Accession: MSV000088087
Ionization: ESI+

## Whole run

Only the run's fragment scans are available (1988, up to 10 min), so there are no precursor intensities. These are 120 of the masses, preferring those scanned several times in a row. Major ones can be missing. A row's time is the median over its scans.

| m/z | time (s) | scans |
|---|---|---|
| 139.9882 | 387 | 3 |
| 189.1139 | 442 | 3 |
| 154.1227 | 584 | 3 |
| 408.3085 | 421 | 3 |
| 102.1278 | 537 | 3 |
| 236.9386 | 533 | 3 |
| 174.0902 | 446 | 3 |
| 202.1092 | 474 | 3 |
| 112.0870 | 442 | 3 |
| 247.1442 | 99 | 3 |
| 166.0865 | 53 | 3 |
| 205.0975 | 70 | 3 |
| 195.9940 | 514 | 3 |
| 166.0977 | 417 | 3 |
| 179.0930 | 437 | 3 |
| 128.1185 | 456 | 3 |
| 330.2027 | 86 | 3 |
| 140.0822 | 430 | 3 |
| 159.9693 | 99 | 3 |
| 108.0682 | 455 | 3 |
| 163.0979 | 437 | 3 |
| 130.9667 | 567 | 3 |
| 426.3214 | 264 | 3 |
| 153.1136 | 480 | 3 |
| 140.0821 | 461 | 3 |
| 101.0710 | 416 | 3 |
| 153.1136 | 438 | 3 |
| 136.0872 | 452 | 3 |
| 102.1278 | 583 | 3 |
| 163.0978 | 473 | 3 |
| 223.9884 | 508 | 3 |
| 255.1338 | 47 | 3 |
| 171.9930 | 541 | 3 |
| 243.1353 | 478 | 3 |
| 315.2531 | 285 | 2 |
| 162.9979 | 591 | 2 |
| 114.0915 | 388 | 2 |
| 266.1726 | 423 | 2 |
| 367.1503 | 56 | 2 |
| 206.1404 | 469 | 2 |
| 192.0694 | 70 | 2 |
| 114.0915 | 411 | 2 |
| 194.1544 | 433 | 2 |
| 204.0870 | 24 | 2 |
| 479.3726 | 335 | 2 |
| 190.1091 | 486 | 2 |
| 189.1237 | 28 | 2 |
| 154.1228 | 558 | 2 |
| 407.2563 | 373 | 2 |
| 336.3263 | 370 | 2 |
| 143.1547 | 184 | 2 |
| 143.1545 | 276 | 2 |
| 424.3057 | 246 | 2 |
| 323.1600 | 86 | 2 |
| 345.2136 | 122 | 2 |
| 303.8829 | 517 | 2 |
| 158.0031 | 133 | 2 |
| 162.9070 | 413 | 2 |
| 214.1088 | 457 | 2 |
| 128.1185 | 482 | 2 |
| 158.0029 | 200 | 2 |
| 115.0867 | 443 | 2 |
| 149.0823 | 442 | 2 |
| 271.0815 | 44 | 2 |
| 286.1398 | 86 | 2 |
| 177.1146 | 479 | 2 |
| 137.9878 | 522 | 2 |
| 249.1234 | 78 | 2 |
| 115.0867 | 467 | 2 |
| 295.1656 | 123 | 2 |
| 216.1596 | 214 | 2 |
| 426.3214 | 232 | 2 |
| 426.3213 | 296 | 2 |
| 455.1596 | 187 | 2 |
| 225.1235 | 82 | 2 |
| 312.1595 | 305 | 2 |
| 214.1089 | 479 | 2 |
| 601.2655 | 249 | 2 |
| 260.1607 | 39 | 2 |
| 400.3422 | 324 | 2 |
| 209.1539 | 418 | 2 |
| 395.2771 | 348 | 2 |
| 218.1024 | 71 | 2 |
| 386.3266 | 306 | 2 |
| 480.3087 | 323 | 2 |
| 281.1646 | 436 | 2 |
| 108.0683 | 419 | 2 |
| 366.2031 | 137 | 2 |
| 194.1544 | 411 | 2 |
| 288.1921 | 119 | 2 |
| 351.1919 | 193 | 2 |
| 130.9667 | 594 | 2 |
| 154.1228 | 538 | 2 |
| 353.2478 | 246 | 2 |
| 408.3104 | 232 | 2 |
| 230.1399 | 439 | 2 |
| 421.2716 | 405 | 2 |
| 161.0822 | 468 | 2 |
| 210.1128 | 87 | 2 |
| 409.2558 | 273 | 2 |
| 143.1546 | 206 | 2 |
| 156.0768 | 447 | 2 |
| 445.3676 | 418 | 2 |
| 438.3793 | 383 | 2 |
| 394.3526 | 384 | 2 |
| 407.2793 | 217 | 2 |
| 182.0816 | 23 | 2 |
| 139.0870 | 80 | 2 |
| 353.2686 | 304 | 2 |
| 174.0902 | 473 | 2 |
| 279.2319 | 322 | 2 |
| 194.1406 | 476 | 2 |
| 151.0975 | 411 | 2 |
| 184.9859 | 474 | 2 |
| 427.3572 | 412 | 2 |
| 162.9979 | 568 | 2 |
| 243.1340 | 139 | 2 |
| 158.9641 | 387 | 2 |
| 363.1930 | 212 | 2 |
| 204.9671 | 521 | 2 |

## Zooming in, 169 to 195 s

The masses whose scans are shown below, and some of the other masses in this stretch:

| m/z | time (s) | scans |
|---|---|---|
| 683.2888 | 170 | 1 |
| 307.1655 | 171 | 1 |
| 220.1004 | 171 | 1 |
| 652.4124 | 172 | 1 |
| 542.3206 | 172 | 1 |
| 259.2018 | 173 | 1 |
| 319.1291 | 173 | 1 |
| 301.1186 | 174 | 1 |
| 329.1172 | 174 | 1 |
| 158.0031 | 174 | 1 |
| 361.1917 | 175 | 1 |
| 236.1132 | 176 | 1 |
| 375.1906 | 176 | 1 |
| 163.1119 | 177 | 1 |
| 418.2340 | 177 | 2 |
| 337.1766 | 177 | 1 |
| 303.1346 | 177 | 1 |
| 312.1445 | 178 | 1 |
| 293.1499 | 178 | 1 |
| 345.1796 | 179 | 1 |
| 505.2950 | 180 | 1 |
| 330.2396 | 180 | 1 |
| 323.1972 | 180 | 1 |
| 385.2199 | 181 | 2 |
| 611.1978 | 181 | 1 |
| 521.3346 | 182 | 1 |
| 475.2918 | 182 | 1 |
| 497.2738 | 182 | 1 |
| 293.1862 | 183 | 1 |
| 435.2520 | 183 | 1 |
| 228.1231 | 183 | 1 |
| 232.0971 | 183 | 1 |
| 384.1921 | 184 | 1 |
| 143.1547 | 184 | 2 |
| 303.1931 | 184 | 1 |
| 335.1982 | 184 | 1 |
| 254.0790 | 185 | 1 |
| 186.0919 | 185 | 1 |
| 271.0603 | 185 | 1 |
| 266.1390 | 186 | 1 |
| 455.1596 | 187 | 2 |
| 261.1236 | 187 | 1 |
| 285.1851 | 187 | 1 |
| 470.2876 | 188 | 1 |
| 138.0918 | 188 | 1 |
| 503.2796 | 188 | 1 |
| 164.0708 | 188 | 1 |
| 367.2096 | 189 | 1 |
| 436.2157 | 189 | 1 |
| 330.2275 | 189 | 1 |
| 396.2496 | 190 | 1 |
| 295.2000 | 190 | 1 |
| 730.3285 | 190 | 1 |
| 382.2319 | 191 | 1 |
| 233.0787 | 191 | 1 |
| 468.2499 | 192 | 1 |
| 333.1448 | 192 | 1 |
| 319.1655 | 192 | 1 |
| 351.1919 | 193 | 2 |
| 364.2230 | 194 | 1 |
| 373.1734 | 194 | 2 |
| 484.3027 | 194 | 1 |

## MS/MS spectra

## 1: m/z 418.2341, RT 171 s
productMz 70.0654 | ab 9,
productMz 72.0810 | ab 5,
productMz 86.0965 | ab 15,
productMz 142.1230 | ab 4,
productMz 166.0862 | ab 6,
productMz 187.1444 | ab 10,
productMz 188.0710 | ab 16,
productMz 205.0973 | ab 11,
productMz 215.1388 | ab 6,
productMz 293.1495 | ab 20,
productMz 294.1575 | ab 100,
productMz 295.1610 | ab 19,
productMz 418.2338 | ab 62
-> Tentative composition C22H32N3O5+. The call may need more than this one scan. (p = 0.58).
Annotated peaks: 70.0654 = C4H8N+ | 72.0810 = C4H10N+ | 86.0965 = C5H12N+ | 142.1230 = C8H16NO+ | 166.0862 = C9H12NO2+ | 187.1444 = C9H19N2O2+ | 188.0710 = C11H10NO2+ | 205.0973 = C11H13N2O2+ | 215.1388 = C10H19N2O3+ | 293.1495 = C15H21N2O4+ | 294.1575 = C15H22N2O4+• | 418.2338 = C22H32N3O5+ precursor

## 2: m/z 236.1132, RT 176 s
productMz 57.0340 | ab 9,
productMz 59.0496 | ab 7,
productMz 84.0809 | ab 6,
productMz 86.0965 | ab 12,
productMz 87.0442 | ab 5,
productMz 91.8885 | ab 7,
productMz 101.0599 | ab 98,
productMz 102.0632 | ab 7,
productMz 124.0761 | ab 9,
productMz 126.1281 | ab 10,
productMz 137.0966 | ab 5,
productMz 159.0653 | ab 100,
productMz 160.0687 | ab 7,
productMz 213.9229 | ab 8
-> C9H18NO6+; most likely C9H14O6 as [M+NH4]+. No structure assigned. (p = 0.93).
Annotated peaks: 57.0340 = C3H5O+ | 59.0496 = C3H7O+ | 87.0442 = C4H7O2+ | 101.0599 = C5H9O2+ | 159.0653 = C7H11O4+ (loss of C2H7NO2)
Chance of each structure for C9H14O6 [M+NH4]+: 1,1-diacetyloxypropan-2-yl acetate, CC(=O)OC(C)C(OC(C)=O)OC(C)=O (0.23) | triacetin, CC(=O)OCC(COC(C)=O)OC(C)=O (0.19) | 2-[1,3-bis(oxiran-2-yloxy)propan-2-yloxy]oxirane, C(OC1CO1)C(COC1CO1)OC1CO1 (0.04) | (3-acetyloxy-5-methyl-1,4-dioxan-2-yl) acetate, CC(=O)OC1OCC(C)OC1OC(C)=O (0.03) | something else (0.51)

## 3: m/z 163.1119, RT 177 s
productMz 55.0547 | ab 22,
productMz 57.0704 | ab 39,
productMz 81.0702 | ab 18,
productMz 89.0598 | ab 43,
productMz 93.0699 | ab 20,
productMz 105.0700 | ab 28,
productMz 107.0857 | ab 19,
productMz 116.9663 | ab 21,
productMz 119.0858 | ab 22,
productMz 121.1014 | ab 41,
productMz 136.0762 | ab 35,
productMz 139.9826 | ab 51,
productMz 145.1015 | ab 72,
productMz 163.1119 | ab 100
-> Composition C11H15O+; not identified further. (p = 0.98).
Annotated peaks: 55.0547 = C4H7+ | 57.0704 = C4H9+ | 81.0702 = C6H9+ (loss of C5H6O) | 93.0699 = C7H9+ (loss of C4H6O) | 105.0700 = C8H9+ (loss of C3H6O) | 107.0857 = C8H11+ (loss of C3H4O) | 119.0858 = C9H11+ (loss of C2H4O) | 121.1014 = C9H13+ (loss of C2H2O) | 145.1015 = C11H13+ (loss of H2O) | 163.1119 = C11H15O+ precursor

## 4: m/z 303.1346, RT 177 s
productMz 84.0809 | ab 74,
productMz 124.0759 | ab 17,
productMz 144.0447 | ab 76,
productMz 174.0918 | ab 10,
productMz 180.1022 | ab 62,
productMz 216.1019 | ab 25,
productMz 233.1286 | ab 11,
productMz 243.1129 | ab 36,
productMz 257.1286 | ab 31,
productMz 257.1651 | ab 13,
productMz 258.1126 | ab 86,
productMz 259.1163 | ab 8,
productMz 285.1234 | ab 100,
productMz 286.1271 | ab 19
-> Tentative composition C16H19N2O4+. (p = 0.55).
Annotated peaks: 84.0809 = C5H10N+ | 124.0759 = C7H10NO+ | 144.0447 = C9H6NO+ | 174.0918 = C11H12NO+ | 180.1022 = C10H14NO2+ | 216.1019 = C13H14NO2+ (loss of C3H5NO2) | 233.1286 = C13H17N2O2+ (loss of C3H2O2) | 243.1129 = C14H15N2O2+ (loss of C2H4O2) | 257.1286 = C15H17N2O2+ (loss of CH2O2) | 258.1126 = C15H16NO3+ (loss of CH3NO) | 285.1234 = C16H17N2O3+ (loss of H2O)

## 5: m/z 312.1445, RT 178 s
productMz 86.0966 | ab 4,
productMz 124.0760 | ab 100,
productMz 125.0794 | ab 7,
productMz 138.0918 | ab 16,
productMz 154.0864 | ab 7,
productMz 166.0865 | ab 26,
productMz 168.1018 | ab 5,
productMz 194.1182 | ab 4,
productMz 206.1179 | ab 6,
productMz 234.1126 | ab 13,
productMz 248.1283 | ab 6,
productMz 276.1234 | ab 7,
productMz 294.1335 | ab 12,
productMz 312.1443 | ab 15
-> Composition C15H22NO6+; not identified further. (p = 0.99).
Annotated peaks: 86.0966 = C5H12N+ | 124.0760 = C7H10NO+ | 138.0918 = C8H12NO+ | 154.0864 = C8H12NO2+ | 166.0865 = C9H12NO2+ | 168.1018 = C9H14NO2+ | 194.1182 = C11H16NO2+ | 206.1179 = C12H16NO2+ | 234.1126 = C13H16NO3+ (loss of C2H6O3) | 248.1283 = C14H18NO3+ (loss of CH2O2 + H2O) | 276.1234 = C15H18NO4+ (loss of 2 H2O) | 294.1335 = C15H20NO5+ (loss of H2O) | 312.1443 = C15H22NO6+ precursor

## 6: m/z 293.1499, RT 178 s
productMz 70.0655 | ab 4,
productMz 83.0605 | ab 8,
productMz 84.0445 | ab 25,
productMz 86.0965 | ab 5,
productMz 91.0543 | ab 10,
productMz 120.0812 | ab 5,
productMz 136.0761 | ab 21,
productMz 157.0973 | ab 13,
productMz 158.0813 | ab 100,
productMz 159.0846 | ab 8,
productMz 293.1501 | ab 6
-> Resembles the [M+H]+ spectrum of Phenylacetylglutamine (NC(=O)CCC(NC(=O)Cc1ccccc1)C(=O)O, m/z 265.1183); the precursor differs by +C2H4. That gives C15H20N2O4 ([M+H]+). The formula is firmer than the structure.
Annotated peaks: 83.0605 = C4H7N2+ | 84.0445 = C4H6NO+ | 91.0543 = C7H7+ | 136.0761 = C8H10NO+ | 157.0973 = C7H13N2O2+ | 158.0813 = C7H12NO3+ | 293.1501 = C15H21N2O4+ precursor

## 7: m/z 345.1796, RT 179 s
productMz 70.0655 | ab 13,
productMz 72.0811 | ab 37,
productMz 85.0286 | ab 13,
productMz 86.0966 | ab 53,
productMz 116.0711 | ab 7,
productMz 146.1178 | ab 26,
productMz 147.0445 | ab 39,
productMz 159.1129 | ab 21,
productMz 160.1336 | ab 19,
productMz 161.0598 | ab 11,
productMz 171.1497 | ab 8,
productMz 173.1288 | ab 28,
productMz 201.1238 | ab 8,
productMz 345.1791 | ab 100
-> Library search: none. Formula: undetermined. Low-mass fragments fit 173.1288 C8H17N2O2+, 171.1497 C9H19N2O+, 160.1336 C8H18NO2+, 159.1129 C7H15N2O2+, 146.1178 C7H16NO2+, 116.0711 C5H10NO2+, 86.0966 C5H12N+, 85.0286 C4H5O2+, 72.0811 C4H10N+, 70.0655 C4H8N+. Often a marker: 86.0966 (leucine or isoleucine immonium), 70.0655 (proline immonium); isomers are possible.

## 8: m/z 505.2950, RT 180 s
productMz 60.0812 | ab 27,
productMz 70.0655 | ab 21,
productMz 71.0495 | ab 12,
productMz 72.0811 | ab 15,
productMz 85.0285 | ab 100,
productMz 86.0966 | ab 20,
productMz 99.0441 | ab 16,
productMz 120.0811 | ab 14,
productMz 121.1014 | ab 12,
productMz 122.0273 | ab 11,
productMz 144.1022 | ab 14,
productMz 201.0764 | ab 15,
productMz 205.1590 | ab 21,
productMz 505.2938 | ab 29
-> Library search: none. Formula: undetermined. Low-mass fragments fit 144.1022 C7H14NO2+, 121.1014 C9H13+, 120.0811 C8H10N+, 99.0441 C5H7O2+, 86.0966 C5H12N+, 85.0285 C4H5O2+, 72.0811 C4H10N+, 71.0495 C4H7O+, 70.0655 C4H8N+, 60.0812 C3H10N+. Often a marker: 86.0966 (leucine or isoleucine immonium), 85.0285 (the acylcarnitine marker), 70.0655 (proline immonium); isomers are possible.

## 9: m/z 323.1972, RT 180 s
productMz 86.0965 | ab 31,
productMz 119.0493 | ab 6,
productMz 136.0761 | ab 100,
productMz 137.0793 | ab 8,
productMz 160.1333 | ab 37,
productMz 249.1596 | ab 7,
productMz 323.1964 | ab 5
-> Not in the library, but it fragments like H-Tyr-Leu-OH (CC(C)CC(NC(=O)C(N)Cc1ccc(O)cc1)C(=O)O) offset by +28.0313 = +C2H4. Ion C17H27N2O4+, neutral C17H26N2O4. The scaffold is a hypothesis.
Annotated peaks: 86.0965 = C5H12N+ | 119.0493 = C8H7O+ | 136.0761 = C8H10NO+ | 160.1333 = C8H18NO2+ | 249.1596 = C14H21N2O2+ (loss of C3H6O2) | 323.1964 = C17H27N2O4+ precursor

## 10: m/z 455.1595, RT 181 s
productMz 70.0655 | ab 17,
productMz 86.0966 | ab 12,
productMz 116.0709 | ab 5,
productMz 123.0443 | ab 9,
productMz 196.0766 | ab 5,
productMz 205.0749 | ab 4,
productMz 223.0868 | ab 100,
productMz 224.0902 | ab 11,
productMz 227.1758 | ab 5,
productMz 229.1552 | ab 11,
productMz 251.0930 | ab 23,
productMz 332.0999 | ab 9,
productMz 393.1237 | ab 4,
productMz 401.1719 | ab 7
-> C22H24ClN6O3+; most likely C22H23ClN6O3 as [M+H]+. No structure assigned. (p = 0.93).
Annotated peaks: 70.0655 = C4H8N+ | 86.0966 = C5H12N+ | 116.0709 = C5H10NO2+ | 196.0766 = C13H10NO+ | 205.0749 = C8H14ClN2O2+ | 223.0868 = C14H11N2O+ | 251.0930 = C14H11N4O+ | 393.1237 = C20H18ClN6O+ (loss of C2H6O2) | 401.1719 = C22H21N6O2+

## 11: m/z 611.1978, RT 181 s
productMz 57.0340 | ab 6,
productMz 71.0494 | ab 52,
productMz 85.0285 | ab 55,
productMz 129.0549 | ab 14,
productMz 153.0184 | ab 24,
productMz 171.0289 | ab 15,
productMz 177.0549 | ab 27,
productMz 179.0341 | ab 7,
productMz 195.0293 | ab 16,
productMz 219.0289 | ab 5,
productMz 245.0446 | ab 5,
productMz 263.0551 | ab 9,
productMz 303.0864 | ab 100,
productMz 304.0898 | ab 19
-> [M+H]+ of C28H34O15: Neohesperidin, COc1ccc(C2CC(=O)c3c(O)cc(OC4OC(CO)C(O)C(O)C4OC4OC(C)C(O)C(O)C4O)cc3O2)cc1O, or an isomer much like it. (p = 0.98). Class: Flavonoids.
Annotated peaks: 57.0340 = C3H5O+ | 71.0494 = C4H7O+ | 85.0285 = C4H5O2+ | 129.0549 = C6H9O3+ | 153.0184 = C7H5O4+ | 171.0289 = C7H7O5+ | 177.0549 = C10H9O3+ | 179.0341 = C9H7O4+ | 195.0293 = C9H7O5+ | 219.0289 = C11H7O5+ | 245.0446 = C13H9O5+ | 263.0551 = C13H11O6+ | 303.0864 = C16H15O6+

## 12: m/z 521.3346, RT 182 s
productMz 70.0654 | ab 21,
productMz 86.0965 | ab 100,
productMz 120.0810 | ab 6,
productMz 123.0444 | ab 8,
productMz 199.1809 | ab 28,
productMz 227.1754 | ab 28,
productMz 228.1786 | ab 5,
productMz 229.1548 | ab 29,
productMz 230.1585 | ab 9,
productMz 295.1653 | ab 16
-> C27H45N4O6+; most likely C27H44N4O6 as [M+H]+. No structure assigned. (p = 0.93).
Annotated peaks: 70.0654 = C4H8N+ | 86.0965 = C5H12N+ | 120.0810 = C8H10N+ | 123.0444 = C7H7O2+ | 199.1809 = C11H23N2O+ | 227.1754 = C12H23N2O2+ | 229.1548 = C11H21N2O3+ | 295.1653 = C15H23N2O4+

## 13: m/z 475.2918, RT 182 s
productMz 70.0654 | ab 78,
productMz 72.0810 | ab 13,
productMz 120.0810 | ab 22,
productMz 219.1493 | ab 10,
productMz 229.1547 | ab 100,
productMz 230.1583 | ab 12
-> Composition C25H39N4O5+; not identified further. (p = 1.00).
Annotated peaks: 70.0654 = C4H8N+ | 72.0810 = C4H10N+ | 120.0810 = C8H10N+ | 219.1493 = C13H19N2O+ | 229.1547 = C11H21N2O3+

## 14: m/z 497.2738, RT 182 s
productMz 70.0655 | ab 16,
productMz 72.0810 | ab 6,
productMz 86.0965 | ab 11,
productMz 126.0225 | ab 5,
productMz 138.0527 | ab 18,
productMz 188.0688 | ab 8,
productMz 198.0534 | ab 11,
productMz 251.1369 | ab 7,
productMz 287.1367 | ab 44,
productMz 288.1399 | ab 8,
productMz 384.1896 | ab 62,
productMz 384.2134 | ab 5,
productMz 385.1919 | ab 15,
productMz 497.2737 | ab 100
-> C25H38N4NaO5+; most likely C25H38N4O5 as [M+Na]+. No structure assigned. (p = 0.97).
Annotated peaks: 70.0655 = C4H8N+ | 72.0810 = C4H10N+ | 86.0965 = C5H12N+ | 138.0527 = C5H9NNaO2+ | 188.0688 = C9H11NNaO2+ | 198.0534 = C10H9NNaO2+ | 251.1369 = C11H20N2NaO3+ | 287.1367 = C14H20N2NaO3+ | 384.1896 = C19H27N3NaO4+ | 497.2737 = C25H38N4NaO5+ precursor
Chance of each structure for C25H38N4O5 [M+Na]+: CCC(C)C(NC(=O)C1CCCN1C(=O)C(Cc1ccccc1)NC(=O)C(N)C(C)C)C(=O)O (in silico) (0.07) | CC(C)CC(NC(=O)C1CCCN1C(=O)C(Cc1ccccc1)NC(=O)C(N)C(C)C)C(=O)O (in silico) (0.06) | something else (0.87)

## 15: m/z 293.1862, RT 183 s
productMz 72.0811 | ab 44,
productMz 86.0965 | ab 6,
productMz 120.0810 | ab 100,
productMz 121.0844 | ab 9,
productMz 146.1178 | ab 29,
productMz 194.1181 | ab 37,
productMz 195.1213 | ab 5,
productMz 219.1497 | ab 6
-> Likely CCOC(=O)C(Cc1ccccc1)NC(=O)C(N)C(C)C or a close isomer (C16H24N2O3, [M+H]+). (p = 0.73).
Annotated peaks: 72.0811 = C4H10N+ | 86.0965 = C5H12N+ | 120.0810 = C8H10N+ | 146.1178 = C7H16NO2+ | 194.1181 = C11H16NO2+ (loss of C5H9NO) | 219.1497 = C13H19N2O+ (loss of C3H6O2)

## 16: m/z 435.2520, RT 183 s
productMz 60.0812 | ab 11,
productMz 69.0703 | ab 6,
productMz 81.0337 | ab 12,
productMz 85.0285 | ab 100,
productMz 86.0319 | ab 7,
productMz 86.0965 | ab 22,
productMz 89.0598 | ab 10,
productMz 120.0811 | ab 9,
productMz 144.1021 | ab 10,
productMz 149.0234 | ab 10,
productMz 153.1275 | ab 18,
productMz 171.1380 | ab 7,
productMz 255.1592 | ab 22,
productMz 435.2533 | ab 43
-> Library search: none. Tentative formulas, best first: C20H39N2O6S+ 0.40. Low-mass fragments fit 171.1380 C10H19O2+, 153.1275 C10H17O+, 144.1021 C7H14NO2+, 120.0811 C8H10N+, 89.0598 C4H9O2+, 86.0965 C5H12N+, 85.0285 C4H5O2+, 81.0337 C5H5O+, 69.0703 C5H9+, 60.0812 C3H10N+. Often a marker: 86.0965 (leucine or isoleucine immonium), 85.0285 (the acylcarnitine marker); isomers are possible.

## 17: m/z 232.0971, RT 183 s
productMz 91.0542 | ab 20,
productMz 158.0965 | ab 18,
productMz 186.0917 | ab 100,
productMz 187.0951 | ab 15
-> C13H14NO3+; most likely C13H13NO3 as [M+H]+. No structure assigned. (p = 0.89).
Annotated peaks: 91.0542 = C7H7+ | 158.0965 = C11H12N+ (loss of C2H2O3) | 186.0917 = C12H12NO+ (loss of CH2O2)

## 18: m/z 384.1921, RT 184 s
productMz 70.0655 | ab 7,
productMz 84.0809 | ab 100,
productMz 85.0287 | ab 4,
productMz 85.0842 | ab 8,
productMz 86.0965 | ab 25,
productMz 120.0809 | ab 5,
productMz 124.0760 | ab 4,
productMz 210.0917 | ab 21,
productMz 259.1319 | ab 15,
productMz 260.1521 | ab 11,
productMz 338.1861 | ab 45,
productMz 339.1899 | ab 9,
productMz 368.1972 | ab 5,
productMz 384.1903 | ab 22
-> Tentative composition C21H26N3O4+. This ion alone may not settle the call. (p = 0.76).
Annotated peaks: 70.0655 = C4H8N+ | 84.0809 = C5H10N+ | 85.0287 = C4H5O2+ | 86.0965 = C5H12N+ | 120.0809 = C8H10N+ | 124.0760 = C7H10NO+ | 210.0917 = C14H12NO+ | 259.1319 = C14H17N3O2+• | 260.1521 = C15H20N2O2+• | 338.1861 = C20H24N3O2+ (loss of CH2O2) | 384.1903 = C21H26N3O4+ precursor

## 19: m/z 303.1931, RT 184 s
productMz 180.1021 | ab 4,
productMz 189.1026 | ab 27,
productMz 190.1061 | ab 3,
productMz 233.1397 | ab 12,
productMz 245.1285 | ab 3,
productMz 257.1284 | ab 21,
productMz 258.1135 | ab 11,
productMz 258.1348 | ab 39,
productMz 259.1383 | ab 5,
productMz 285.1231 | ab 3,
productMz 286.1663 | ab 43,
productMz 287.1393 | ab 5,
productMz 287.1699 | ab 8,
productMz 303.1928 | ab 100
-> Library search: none. Formula: undetermined. Precursor loses NH3 to 286.1663, C2H7N to 258.1348.

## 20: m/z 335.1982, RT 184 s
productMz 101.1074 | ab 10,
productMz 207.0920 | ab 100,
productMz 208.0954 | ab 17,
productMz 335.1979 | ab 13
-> C19H23N6+; most likely C19H22N6 as [M+H]+. No structure assigned. (p = 0.98).
Annotated peaks: 101.1074 = C5H13N2+ | 207.0920 = C14H11N2+ | 335.1979 = C19H23N6+ precursor
Chance of each structure for C19H22N6 [M+H]+: CCCCC(N)=NCc1ccc(-c2ccccc2-c2nn[nH]n2)cc1 (0.29) | CN1CCN(Cc2ccc(-c3ccccc3-c3nn[nH]n3)cc2)CC1 (0.17) | something else (0.54)

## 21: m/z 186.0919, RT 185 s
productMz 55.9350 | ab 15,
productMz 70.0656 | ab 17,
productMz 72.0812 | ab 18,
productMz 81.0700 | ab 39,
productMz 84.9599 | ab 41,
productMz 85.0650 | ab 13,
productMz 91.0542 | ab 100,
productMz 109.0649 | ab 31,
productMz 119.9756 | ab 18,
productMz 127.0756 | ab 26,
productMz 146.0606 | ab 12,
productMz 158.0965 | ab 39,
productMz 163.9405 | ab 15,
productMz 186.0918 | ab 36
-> Composition C12H12NO+; not identified further. May be an in-source fragment. (p = 0.97).
Annotated peaks: 70.0656 = C4H8N+ | 81.0700 = C6H9+ | 91.0542 = C7H7+ (loss of C5H5NO) | 109.0649 = C7H9O+ (loss of C5H3N) | 146.0606 = C9H8NO+ (loss of C3H4) | 158.0965 = C11H12N+ (loss of CO) | 186.0918 = C12H12NO+ precursor

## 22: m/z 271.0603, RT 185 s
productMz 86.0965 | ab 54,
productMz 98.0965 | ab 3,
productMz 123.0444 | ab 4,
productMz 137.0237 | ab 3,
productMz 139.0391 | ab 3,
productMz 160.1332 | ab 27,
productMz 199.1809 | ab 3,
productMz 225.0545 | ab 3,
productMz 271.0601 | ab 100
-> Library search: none. Formula: undetermined. Low-mass fragments fit 123.0444 C7H7O2+, 86.0965 C5H12N+. Often a marker: 86.0965 (leucine or isoleucine immonium); isomers are possible.

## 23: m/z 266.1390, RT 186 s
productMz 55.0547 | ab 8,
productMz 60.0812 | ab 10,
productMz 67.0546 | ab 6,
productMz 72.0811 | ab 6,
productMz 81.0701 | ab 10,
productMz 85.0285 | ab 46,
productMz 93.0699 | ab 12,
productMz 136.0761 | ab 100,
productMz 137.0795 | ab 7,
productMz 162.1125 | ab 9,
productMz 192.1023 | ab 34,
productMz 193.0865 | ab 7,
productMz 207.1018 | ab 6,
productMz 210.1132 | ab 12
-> Composition C14H20NO4+; not identified further. (p = 0.99). Class: Carboxylic acids and derivatives.
Annotated peaks: 55.0547 = C4H7+ | 60.0812 = C3H10N+ | 67.0546 = C5H7+ | 72.0811 = C4H10N+ | 81.0701 = C6H9+ | 85.0285 = C4H5O2+ | 93.0699 = C7H9+ | 136.0761 = C8H10NO+ | 162.1125 = C7H16NO3+ | 192.1023 = C11H14NO2+ (loss of C3H6O2) | 193.0865 = C11H13O3+ (loss of C3H7NO) | 207.1018 = C12H15O3+ (loss of C2H5NO) | 210.1132 = C11H16NO3+ (loss of C3H4O)

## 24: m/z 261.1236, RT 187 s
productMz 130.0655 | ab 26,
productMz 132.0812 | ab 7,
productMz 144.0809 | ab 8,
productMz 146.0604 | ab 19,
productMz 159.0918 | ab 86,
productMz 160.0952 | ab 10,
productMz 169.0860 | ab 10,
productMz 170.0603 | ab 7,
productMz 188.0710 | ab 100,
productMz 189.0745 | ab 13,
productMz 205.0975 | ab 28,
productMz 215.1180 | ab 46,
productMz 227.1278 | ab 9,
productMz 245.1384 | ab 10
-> C14H17N2O3+; most likely C14H16N2O3 as [M+H]+. No structure assigned. (p = 0.97).
Annotated peaks: 130.0655 = C9H8N+ | 132.0812 = C9H10N+ | 144.0809 = C10H10N+ | 146.0604 = C9H8NO+ | 159.0918 = C10H11N2+ | 169.0860 = C9H13O3+ (loss of C5H4N2) | 170.0603 = C11H8NO+ (loss of C3H9NO2) | 188.0710 = C11H10NO2+ (loss of C3H7NO) | 205.0975 = C11H13N2O2+ (loss of C3H4O) | 215.1180 = C13H15N2O+ (loss of CH2O2)
Chance of each structure for C14H16N2O3 [M+H]+: 3-(1H-indol-3-yl)-2-(propanoylamino)propanoic acid, CCC(=O)NC(Cc1c[nH]c2ccccc12)C(=O)O (in silico) (0.12) | something else (0.88)

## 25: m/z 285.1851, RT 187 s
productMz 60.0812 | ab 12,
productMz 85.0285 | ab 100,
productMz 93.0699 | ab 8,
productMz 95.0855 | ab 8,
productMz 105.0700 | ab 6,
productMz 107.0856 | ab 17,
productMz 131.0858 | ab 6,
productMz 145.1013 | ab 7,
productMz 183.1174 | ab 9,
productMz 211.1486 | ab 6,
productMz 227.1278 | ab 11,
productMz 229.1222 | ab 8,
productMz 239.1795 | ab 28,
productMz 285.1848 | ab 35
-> Composition C19H25O2+; not identified further. (p = 0.99).
Annotated peaks: 85.0285 = C4H5O2+ | 93.0699 = C7H9+ | 95.0855 = C7H11+ | 105.0700 = C8H9+ | 107.0856 = C8H11+ | 131.0858 = C10H11+ | 145.1013 = C11H13+ | 183.1174 = C14H15+ | 211.1486 = C16H19+ (loss of C3H6O2) | 229.1222 = C15H17O2+ (loss of C4H8) | 239.1795 = C18H23+ (loss of CH2O2) | 285.1848 = C19H25O2+ precursor

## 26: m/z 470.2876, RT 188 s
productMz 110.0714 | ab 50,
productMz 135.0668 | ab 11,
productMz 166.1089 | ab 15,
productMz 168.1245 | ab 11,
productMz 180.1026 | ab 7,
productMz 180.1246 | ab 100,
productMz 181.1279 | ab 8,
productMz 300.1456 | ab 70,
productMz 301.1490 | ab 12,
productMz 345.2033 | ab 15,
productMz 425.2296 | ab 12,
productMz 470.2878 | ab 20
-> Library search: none. Formula: undetermined. Precursor loses C2H7N to 425.2296. Low-mass fragments fit 168.1245 C7H14N5+, 166.1089 C7H12N5+, 135.0668 C6H7N4+, 110.0714 C5H8N3+. Often a marker: 110.0714 (histidine immonium); isomers are possible.

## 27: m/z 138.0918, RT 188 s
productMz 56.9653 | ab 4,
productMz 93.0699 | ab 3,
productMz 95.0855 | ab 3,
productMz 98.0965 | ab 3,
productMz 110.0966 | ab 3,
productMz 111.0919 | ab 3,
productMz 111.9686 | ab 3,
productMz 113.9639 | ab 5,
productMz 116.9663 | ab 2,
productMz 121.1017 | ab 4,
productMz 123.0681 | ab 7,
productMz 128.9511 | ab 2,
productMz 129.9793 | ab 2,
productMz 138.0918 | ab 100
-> Tentative composition C8H12NO+.

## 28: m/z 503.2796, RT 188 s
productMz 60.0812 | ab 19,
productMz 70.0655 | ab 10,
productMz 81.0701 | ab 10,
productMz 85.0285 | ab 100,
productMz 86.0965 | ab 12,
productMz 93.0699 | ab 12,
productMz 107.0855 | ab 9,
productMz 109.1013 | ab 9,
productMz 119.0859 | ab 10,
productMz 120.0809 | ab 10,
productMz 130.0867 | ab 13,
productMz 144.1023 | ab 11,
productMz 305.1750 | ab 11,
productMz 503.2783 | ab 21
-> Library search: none. Formula: undetermined. Low-mass fragments fit 144.1023 C7H14NO2+, 130.0867 C6H12NO2+, 120.0809 C8H10N+, 119.0859 C9H11+, 109.1013 C8H13+, 107.0855 C8H11+, 93.0699 C7H9+, 86.0965 C5H12N+, 85.0285 C4H5O2+, 81.0701 C6H9+, 70.0655 C4H8N+, 60.0812 C3H10N+. Often a marker: 85.0285 (the acylcarnitine marker); isomers are possible.

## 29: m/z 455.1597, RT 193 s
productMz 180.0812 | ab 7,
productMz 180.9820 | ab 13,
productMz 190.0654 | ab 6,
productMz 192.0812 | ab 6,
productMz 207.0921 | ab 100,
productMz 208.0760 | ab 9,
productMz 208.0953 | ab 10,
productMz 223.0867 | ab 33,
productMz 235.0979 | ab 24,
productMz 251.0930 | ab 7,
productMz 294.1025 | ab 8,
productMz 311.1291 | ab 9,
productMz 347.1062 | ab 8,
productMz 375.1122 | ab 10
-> C22H24ClN6O3+; most likely C22H23ClN6O3 as [M+H]+. No structure assigned. (p = 0.94).
Annotated peaks: 180.0812 = C13H10N+ | 190.0654 = C14H8N+ | 192.0812 = C14H10N+ | 207.0921 = C14H11N2+ | 208.0760 = C14H10NO+ | 223.0867 = C14H11N2O+ | 235.0979 = C14H11N4+ | 251.0930 = C14H11N4O+ | 294.1025 = C20H12N3+ | 311.1291 = C20H15N4+ | 347.1062 = C20H16ClN4+ | 375.1122 = C20H16ClN6+

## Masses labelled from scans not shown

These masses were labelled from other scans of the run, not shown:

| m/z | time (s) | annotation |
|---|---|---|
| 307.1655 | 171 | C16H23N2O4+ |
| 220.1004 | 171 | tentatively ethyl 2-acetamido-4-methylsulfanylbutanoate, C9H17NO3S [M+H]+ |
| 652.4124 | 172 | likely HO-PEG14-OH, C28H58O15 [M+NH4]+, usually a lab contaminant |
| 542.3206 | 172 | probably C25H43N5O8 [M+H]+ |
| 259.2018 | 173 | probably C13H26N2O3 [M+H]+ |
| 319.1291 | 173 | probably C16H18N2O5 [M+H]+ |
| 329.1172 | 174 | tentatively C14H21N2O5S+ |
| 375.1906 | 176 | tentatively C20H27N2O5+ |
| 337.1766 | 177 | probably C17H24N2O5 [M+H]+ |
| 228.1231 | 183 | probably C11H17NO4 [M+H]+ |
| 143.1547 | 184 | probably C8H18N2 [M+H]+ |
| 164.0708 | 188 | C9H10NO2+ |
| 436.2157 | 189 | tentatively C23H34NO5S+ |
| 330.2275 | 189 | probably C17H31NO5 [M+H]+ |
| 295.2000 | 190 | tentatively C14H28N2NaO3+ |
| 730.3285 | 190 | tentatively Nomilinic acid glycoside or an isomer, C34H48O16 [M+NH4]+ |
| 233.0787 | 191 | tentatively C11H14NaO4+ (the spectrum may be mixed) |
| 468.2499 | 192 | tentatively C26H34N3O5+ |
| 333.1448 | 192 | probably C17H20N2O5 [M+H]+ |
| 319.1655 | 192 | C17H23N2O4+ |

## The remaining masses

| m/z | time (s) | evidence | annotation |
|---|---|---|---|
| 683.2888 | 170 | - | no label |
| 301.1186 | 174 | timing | probably [M+H-H2O]+ of the molecule that gives 319.1291 (C16H18N2O5) |
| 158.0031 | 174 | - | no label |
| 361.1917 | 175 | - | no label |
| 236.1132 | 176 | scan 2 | probably C9H14O6 [M+NH4]+ |
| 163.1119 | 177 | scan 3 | C11H15O+ |
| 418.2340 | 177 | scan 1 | tentatively C22H32N3O5+ |
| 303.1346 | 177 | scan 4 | tentatively C16H19N2O4+ |
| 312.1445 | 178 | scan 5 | C15H22NO6+ |
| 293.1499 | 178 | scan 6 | probably C15H20N2O4 [M+H]+ |
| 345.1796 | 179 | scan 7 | no label |
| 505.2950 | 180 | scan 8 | no label |
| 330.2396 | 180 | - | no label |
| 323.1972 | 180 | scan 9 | C17H27N2O4+ |
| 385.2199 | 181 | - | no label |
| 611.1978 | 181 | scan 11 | Neohesperidin or an isomer, C28H34O15 [M+H]+ |
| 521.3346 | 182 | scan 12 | probably C27H44N4O6 [M+H]+ |
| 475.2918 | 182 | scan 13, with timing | probably [M+H]+ of the molecule that gives 497.2738 (C25H38N4O5) |
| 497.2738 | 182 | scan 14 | probably C25H38N4O5 [M+Na]+ |
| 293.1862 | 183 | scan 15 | likely CCOC(=O)C(Cc1ccccc1)NC(=O)C(N)C(C)C or an isomer, C16H24N2O3 [M+H]+ |
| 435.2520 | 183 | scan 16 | no label |
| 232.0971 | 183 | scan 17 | probably C13H13NO3 [M+H]+ |
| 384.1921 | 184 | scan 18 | tentatively C21H26N3O4+ |
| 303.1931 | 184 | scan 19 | no label |
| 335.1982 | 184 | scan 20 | probably C19H22N6 [M+H]+ |
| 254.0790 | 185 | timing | probably [M+Na]+ of the molecule that gives 232.0971 (C13H13NO3) |
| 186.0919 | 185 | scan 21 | probably C12H12NO+ |
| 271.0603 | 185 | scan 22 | no label |
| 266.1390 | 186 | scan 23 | C14H20NO4+ |
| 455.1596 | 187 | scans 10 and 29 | probably C22H23ClN6O3 [M+H]+ |
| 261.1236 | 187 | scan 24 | probably C14H16N2O3 [M+H]+ |
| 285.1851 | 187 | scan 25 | C19H25O2+ |
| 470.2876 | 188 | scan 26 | no label |
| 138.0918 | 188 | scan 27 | tentatively C8H12NO+ |
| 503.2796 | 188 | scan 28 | no label |
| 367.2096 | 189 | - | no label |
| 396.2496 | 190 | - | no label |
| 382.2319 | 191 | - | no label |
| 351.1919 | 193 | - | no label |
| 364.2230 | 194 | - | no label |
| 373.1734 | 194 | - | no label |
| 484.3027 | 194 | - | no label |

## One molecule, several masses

- At 173 s, 2 masses probably come from one molecule, C16H18N2O5: 319.1291 [M+H]+ and 301.1186 [M+H-H2O]+.
- At 182 s, 2 masses probably come from one molecule, C25H38N4O5: 497.2738 [M+Na]+ and 475.2918 [M+H]+.
- At 183 s, 2 masses probably come from one molecule, C13H13NO3: 232.0971 [M+H]+ and 254.0790 [M+Na]+.